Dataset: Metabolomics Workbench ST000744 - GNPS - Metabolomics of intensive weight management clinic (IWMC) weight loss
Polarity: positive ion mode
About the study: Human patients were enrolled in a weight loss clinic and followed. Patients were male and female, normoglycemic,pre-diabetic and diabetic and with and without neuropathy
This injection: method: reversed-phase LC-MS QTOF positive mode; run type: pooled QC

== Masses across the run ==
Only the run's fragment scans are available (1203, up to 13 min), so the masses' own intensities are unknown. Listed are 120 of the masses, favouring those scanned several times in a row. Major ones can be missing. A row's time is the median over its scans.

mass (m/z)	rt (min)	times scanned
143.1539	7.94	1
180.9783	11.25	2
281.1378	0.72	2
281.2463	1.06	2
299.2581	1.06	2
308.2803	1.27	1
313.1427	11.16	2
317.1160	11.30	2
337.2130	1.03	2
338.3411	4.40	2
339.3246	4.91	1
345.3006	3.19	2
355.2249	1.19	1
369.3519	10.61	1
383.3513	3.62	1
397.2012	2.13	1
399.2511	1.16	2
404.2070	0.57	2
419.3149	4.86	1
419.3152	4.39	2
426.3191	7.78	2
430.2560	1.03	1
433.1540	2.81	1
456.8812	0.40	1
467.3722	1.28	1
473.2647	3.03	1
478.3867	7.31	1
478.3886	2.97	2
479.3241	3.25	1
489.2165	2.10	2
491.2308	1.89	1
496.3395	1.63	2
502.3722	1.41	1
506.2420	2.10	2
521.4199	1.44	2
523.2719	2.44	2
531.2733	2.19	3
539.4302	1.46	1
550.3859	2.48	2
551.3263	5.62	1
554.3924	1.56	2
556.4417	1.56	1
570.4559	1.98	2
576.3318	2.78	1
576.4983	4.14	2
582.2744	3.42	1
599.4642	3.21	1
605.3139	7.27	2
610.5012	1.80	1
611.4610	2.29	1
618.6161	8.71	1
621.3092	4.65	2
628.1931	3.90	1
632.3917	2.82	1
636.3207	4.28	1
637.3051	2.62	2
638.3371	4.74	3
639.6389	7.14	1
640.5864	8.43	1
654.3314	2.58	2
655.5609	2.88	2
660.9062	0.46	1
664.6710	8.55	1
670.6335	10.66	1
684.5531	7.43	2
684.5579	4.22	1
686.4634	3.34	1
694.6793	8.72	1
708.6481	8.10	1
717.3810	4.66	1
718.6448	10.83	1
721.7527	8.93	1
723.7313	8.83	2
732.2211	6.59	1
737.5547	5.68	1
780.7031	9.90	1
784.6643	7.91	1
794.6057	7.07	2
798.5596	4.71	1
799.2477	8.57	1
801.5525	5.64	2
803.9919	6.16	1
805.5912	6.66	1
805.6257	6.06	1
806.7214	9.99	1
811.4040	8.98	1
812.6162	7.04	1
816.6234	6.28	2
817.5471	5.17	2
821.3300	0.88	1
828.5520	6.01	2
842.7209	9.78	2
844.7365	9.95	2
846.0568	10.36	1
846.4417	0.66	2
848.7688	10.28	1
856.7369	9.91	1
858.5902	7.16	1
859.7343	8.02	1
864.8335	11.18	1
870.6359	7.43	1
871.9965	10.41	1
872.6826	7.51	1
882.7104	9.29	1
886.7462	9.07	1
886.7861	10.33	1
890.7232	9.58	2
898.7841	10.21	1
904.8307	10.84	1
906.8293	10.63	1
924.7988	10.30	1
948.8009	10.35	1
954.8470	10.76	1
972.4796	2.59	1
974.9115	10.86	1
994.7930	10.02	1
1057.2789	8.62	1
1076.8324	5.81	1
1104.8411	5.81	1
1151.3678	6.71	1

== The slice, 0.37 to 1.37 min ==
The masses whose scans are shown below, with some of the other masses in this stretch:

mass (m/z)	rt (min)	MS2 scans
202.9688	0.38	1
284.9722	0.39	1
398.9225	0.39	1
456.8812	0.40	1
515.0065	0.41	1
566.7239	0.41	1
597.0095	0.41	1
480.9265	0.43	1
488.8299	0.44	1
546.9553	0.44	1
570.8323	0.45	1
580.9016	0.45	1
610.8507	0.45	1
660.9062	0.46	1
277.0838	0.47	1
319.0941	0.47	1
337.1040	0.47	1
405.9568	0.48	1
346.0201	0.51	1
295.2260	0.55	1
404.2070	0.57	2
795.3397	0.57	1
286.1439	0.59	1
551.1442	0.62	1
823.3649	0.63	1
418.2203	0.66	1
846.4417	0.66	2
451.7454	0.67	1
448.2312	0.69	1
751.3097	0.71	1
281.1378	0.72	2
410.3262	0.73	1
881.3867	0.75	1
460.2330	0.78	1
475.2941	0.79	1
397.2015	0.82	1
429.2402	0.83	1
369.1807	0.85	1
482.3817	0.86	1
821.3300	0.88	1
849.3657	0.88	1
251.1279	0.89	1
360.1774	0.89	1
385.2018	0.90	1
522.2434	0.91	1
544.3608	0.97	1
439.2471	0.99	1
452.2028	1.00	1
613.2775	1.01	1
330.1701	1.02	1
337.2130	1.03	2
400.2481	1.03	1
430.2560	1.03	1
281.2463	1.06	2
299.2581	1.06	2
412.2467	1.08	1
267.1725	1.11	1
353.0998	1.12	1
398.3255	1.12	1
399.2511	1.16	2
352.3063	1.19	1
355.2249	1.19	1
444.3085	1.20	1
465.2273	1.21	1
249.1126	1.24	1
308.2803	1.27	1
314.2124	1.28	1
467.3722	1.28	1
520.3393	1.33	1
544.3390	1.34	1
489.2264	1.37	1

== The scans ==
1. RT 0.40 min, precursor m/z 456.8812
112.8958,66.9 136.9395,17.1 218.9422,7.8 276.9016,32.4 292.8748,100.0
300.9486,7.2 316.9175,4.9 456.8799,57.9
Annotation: Likely inorganic or metal-containing ion. Estimated probability 0.80.

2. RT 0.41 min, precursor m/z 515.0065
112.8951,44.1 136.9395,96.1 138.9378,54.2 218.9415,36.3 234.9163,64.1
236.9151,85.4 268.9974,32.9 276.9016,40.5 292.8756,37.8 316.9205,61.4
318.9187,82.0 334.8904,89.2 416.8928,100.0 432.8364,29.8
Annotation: Likely inorganic or metal-containing ion. Estimated probability 0.80.

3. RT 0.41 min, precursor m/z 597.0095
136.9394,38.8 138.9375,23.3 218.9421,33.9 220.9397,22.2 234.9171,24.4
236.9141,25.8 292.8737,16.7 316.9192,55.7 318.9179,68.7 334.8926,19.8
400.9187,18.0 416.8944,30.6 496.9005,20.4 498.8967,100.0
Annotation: Likely inorganic or metal-containing ion. Estimated probability 0.80.

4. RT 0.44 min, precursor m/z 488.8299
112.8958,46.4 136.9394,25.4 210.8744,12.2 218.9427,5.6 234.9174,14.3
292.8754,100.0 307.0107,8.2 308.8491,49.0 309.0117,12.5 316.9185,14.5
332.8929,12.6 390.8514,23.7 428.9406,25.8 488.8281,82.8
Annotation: Likely inorganic or metal-containing ion. Estimated probability 0.80.

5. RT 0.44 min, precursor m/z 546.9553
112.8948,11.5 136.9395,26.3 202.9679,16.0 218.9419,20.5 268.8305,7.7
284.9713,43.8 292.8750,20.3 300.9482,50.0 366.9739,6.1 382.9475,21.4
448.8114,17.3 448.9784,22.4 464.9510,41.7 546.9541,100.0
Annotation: Likely inorganic or metal-containing ion. Estimated probability 0.80.

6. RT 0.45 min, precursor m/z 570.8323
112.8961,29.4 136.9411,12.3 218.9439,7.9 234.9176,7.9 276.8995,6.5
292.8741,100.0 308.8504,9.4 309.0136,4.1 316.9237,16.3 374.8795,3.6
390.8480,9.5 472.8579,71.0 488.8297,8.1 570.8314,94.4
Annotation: Likely inorganic or metal-containing ion. Estimated probability 0.80.

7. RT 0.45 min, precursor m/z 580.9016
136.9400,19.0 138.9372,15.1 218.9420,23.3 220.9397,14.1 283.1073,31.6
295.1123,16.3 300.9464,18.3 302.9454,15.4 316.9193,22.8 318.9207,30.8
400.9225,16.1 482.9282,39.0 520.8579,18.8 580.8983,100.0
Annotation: Likely inorganic or metal-containing ion. Estimated probability 0.80.

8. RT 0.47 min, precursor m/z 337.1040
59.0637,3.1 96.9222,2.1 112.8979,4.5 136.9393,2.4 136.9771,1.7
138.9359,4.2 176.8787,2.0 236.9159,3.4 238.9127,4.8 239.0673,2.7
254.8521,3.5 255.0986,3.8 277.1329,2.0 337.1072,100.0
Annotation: Best ion formula, uncertain: C18H18NaO5+. This ion alone may not settle the call.

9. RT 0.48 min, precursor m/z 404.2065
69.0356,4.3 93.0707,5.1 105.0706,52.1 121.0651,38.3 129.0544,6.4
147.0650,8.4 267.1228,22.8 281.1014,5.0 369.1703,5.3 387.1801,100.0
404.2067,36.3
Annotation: C22H30NO6+; most likely C22H26O6 as [M+NH4]+. No structure assigned. Estimated probability 0.99.
Structure candidates for C22H26O6 [M+NH4]+, most likely first: 47% Cc1ccc(C2OC3COC(c4ccc(C)cc4)OC3C(C(O)CO)O2)cc1 | 6% Cc1cccc(C2OC3COC(c4cccc(C)c4)OC3C(C(O)CO)O2)c1 | 5% Cc1ccccc1C1OC2COC(c3ccccc3C)OC2C(C(O)CO)O1 | 4% Cc1ccc(C2OCC(C3OC(c4ccc(C)cc4)OC3C(O)CO)O2)cc1 | 38% other
Assigned peaks: 93.0707 C7H9+ | 105.0706 C8H9+ | 121.0651 C8H9O+ | 129.0544 C6H9O3+ | 147.0650 C6H11O4+ | 267.1228 C14H19O5+ | 281.1014 C14H17O6+ | 369.1703 C22H25O5+ (H2O + NH3 lost) | 387.1801 C22H27O6+ (NH3 lost) | 404.2067 C22H30NO6+ precursor

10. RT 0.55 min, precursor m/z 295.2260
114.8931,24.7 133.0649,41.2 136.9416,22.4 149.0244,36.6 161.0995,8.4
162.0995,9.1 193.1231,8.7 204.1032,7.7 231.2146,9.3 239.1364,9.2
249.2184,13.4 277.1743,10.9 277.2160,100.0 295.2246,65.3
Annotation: C18H31O3+; most likely C18H30O3 as [M+H]+. No structure assigned. Estimated probability 0.78.
Assigned peaks: 133.0649 C9H9O+ | 193.1231 C12H17O2+ | 277.2160 C18H29O2+ (H2O lost) | 295.2246 C18H31O3+ precursor

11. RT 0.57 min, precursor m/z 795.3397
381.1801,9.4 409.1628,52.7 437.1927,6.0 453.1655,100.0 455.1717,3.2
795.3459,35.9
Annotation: Appears at about the same time as scan 9, and together they fit one molecule, C22H26O6, as [M+NH4]+ there and [2M+Na]+ here. The ion is then C44H52NaO12+.
Assigned peaks: 381.1801 C25H26NaO2+ | 453.1655 C27H26NaO5+

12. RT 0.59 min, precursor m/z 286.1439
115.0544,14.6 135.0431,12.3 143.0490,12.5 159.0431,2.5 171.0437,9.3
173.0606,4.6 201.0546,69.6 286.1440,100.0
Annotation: [M+H]+, C17H19NO3, O=C(C=CC=Cc1ccc2c(c1)OCO2)N1CCCCC1, Piperine [level 2]. (Alkaloids and derivatives).
Assigned peaks: 115.0544 C9H7+ | 135.0431 C8H7O2+ | 143.0490 C10H7O+ | 159.0431 C10H7O2+ | 171.0437 C11H7O2+ | 173.0606 C11H9O2+ | 201.0546 C12H9O3+ (C5H11N lost) | 286.1440 C17H20NO3+ precursor

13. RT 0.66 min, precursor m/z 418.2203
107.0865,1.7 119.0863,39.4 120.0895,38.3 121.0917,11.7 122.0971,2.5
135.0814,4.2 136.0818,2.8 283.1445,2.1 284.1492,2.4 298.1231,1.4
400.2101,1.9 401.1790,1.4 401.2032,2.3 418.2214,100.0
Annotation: By mass alone: 135.0814 C9H11O+, 119.0863 C9H11+.

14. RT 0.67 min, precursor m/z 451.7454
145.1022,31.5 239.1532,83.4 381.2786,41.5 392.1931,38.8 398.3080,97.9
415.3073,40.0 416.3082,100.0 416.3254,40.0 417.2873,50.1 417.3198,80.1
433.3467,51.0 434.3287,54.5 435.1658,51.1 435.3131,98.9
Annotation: By mass alone: 145.1022 C11H13+.

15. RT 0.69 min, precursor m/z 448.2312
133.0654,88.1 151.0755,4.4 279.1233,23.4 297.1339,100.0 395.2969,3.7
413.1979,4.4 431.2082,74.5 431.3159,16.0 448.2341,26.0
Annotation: C24H34NO7+; most likely C24H30O7 as [M+NH4]+. No structure assigned. Estimated probability 0.97.
Assigned peaks: 133.0654 C9H9O+ | 151.0755 C9H11O2+ | 279.1233 C15H19O5+ | 297.1339 C15H21O6+ | 413.1979 C24H29O6+ (H2O + NH3 lost) | 431.2082 C24H31O7+ (NH3 lost) | 448.2341 C24H34NO7+ precursor

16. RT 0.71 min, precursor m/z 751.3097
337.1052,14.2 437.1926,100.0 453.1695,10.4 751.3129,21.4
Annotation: Tentative formulas, best first: C44H47O11+ 0.12.

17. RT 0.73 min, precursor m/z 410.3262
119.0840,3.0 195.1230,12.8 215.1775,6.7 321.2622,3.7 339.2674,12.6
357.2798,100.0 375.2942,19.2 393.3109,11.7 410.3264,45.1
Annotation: Best ion formula, uncertain: C24H44NO4+. The call may need more than this one scan. Estimated probability 0.63.
Assigned peaks: 339.2674 C24H35O+ | 357.2798 C24H37O2+ (2 H2O + NH3 lost) | 410.3264 C24H44NO4+ precursor

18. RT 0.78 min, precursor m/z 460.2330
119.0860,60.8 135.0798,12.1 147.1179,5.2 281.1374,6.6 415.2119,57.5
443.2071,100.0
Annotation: C25H34NO7+; most likely C25H30O7 as [M+NH4]+. No structure assigned. Estimated probability 0.93.
Assigned peaks: 119.0860 C9H11+ | 135.0798 C9H11O+ | 147.1179 C11H15+ | 281.1374 C15H21O5+ | 415.2119 C24H31O6+ (CH3NO lost) | 443.2071 C25H31O7+ (NH3 lost)

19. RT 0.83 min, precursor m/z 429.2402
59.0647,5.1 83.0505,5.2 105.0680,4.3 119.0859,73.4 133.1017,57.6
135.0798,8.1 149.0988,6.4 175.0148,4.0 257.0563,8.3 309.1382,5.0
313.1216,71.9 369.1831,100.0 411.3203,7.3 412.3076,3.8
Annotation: Tentative formulas, best first: C21H37N2O5S+ 0.09. By mass alone: 133.1017 C10H13+, 119.0859 C9H11+.

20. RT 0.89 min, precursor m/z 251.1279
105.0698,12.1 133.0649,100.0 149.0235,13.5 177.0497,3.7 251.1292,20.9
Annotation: Best ion formula, uncertain: C14H19O4+. Estimated probability 0.81. Class: Benzene and substituted derivatives.
Assigned peaks: 105.0698 C8H9+ | 133.0649 C9H9O+ | 149.0235 C8H5O3+ | 251.1292 C14H19O4+ precursor

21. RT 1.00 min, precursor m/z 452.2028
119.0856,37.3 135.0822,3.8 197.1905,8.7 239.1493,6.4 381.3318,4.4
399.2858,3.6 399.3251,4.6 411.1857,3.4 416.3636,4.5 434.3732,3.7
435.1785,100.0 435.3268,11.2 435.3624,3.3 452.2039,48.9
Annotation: Tentative formulas, best first: C21H30N3O8+ 0.52. Under C21H30N3O8+: assigned product ions: 435.1785 C21H27N2O8+, 239.1493 C10H23O6+, 197.1905 C13H25O+, 119.0856 C9H11+. Mass differences fit NH3 to 435.1785.

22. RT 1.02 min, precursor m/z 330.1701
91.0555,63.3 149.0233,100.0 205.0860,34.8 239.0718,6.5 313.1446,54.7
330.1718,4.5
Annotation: [M+NH4]+ of C19H20O4: Benzyl butyl phthalate, CCCCOC(=O)c1ccccc1C(=O)OCc1ccccc1, or an isomer much like it. Estimated probability 0.99. Class: Benzene and substituted derivatives.
Assigned peaks: 149.0233 C8H5O3+ | 205.0860 C12H13O3+ | 313.1446 C19H21O4+ (NH3 lost) | 330.1718 C19H24NO4+ precursor

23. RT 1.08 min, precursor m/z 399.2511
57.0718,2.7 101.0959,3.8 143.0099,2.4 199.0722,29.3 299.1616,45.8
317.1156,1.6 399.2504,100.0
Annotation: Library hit: Tri(butoxyethyl)phosphate; C18H39O7P; [M+H]+; CCCCOCCOP(=O)(OCCOCCCC)OCCOCCCC. The isomer CCCCOC(C)OP(=O)(OC(C)OCCCC)OC(C)OCCCC fits about as well. Class: Organic acids and derivatives / Organic phosphoric acids and derivatives.
Assigned peaks: 101.0959 C6H13O+ | 143.0099 C2H8O5P+ | 199.0722 C6H16O5P+ | 299.1616 C12H28O6P+ | 399.2504 C18H40O7P+ precursor

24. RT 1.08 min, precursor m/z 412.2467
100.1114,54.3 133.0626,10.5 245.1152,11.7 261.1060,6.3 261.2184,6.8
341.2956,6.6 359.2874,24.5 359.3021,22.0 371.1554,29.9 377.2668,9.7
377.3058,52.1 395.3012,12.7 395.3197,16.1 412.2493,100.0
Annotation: By mass alone: 100.1114 C6H14N+.

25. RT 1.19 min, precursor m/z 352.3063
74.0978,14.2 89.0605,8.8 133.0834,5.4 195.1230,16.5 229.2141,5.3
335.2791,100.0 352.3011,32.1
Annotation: C18H42NO5+; most likely C18H38O5 as [M+NH4]+. No structure assigned. Estimated probability 0.92. Class: Organooxygen compounds.
Structure candidates for C18H38O5 [M+NH4]+, most likely first: 49% 2-[2-[2-(2-decoxyethoxy)ethoxy]ethoxy]ethanol, CCCCCCCCCCOCCOCCOCCOCCO | 4% 2-[2-[2-[2-(8-methylnonoxy)ethoxy]ethoxy]ethoxy]ethanol, CC(C)CCCCCCCOCCOCCOCCOCCO | 47% other
Assigned peaks: 195.1230 C8H19O5+ | 335.2791 C18H39O5+ (NH3 lost)

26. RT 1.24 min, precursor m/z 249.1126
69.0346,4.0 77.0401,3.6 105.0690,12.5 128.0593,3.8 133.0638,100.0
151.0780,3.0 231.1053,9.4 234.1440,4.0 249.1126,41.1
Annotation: Composition C14H17O4+; not identified further. Estimated probability 1.00.
Assigned peaks: 69.0346 C4H5O+ | 105.0690 C8H9+ | 133.0638 C9H9O+ | 249.1126 C14H17O4+ precursor

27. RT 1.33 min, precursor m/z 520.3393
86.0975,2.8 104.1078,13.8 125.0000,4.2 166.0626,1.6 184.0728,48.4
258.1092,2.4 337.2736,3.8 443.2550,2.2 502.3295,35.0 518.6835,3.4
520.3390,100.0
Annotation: LPC 18:2, C26H50NO7P, [M+H]+; lysophosphatidylcholine by its class-specific fragments.
Assigned peaks: 86.0975 C5H12N+ | 104.1078 C5H14NO+ | 125.0000 C2H6O4P+ | 184.0728 C5H15NO4P+ | 258.1092 C8H21NO6P+ | 337.2736 C21H37O3+ | 443.2550 C23H40O6P+ | 502.3295 C26H49NO6P+ (H2O lost) | 520.3390 C26H51NO7P+ precursor

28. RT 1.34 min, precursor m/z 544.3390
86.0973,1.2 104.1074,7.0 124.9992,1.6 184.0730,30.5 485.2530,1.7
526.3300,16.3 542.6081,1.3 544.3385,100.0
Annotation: Lipid: LPC 20:4 (C28H50NO7P, [M+H]+).
Assigned peaks: 104.1074 C5H14NO+ | 124.9992 C2H6O4P+ | 184.0730 C5H15NO4P+ | 526.3300 C28H49NO6P+ (H2O lost) | 544.3385 C28H51NO7P+ precursor

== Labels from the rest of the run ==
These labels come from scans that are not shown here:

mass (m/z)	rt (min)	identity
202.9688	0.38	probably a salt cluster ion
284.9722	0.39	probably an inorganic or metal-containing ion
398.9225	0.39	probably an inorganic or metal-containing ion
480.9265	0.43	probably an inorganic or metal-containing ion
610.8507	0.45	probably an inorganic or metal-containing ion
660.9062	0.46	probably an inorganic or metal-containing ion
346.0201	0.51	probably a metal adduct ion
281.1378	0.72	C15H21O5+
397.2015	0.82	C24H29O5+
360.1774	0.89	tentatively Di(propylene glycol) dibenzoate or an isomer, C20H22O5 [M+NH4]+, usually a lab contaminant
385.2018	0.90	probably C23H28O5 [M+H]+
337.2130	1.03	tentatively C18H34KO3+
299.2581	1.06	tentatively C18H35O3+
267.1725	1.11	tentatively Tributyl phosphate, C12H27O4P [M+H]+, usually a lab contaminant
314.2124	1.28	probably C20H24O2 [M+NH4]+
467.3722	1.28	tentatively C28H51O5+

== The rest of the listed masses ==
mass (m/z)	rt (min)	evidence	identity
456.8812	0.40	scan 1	probably an inorganic or metal-containing ion
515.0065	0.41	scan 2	probably an inorganic or metal-containing ion
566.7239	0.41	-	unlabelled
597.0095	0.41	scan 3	probably an inorganic or metal-containing ion
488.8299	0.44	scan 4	probably an inorganic or metal-containing ion
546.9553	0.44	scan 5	probably an inorganic or metal-containing ion
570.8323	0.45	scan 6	probably an inorganic or metal-containing ion
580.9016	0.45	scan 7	probably an inorganic or metal-containing ion
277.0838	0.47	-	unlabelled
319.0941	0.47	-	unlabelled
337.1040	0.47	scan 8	tentatively C18H18NaO5+
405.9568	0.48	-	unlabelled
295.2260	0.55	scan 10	probably C18H30O3 [M+H]+
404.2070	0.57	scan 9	probably C22H26O6 [M+NH4]+
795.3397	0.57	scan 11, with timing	probably [2M+Na]+ of the molecule that gives 404.2070 (C22H26O6)
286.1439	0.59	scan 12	putatively Piperine, C17H19NO3 [M+H]+
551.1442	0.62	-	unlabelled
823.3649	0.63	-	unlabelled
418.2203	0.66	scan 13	unlabelled
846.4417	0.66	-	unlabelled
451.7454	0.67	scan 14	unlabelled
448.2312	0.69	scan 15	probably C24H30O7 [M+NH4]+
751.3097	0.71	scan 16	unlabelled
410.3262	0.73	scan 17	tentatively C24H44NO4+
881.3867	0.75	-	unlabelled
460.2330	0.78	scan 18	probably C25H30O7 [M+NH4]+
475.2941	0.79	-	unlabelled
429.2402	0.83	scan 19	unlabelled
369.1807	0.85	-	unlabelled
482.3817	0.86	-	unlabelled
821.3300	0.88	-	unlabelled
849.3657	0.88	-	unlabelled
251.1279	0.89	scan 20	tentatively C14H19O4+
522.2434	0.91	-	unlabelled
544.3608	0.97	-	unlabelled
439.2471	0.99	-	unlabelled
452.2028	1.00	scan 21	unlabelled
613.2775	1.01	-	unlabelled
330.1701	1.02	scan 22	Benzyl butyl phthalate or an isomer, C19H20O4 [M+NH4]+, usually a lab contaminant
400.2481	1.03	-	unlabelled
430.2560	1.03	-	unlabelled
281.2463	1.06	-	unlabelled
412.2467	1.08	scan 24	unlabelled
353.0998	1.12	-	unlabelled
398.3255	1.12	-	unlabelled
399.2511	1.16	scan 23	putatively Tri(butoxyethyl)phosphate or an isomer, C18H39O7P [M+H]+, usually a lab contaminant
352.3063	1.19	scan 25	probably C18H38O5 [M+NH4]+
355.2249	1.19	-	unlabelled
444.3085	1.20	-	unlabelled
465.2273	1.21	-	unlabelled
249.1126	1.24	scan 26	C14H17O4+
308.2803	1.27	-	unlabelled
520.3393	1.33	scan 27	LPC 18:2, C26H50NO7P [M+H]+
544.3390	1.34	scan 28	LPC 20:4, C28H50NO7P [M+H]+
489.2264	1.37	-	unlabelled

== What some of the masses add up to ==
- At 0.57 min, 2 masses probably come from one molecule, C22H26O6: 404.2070 [M+NH4]+ and 795.3397 [2M+Na]+.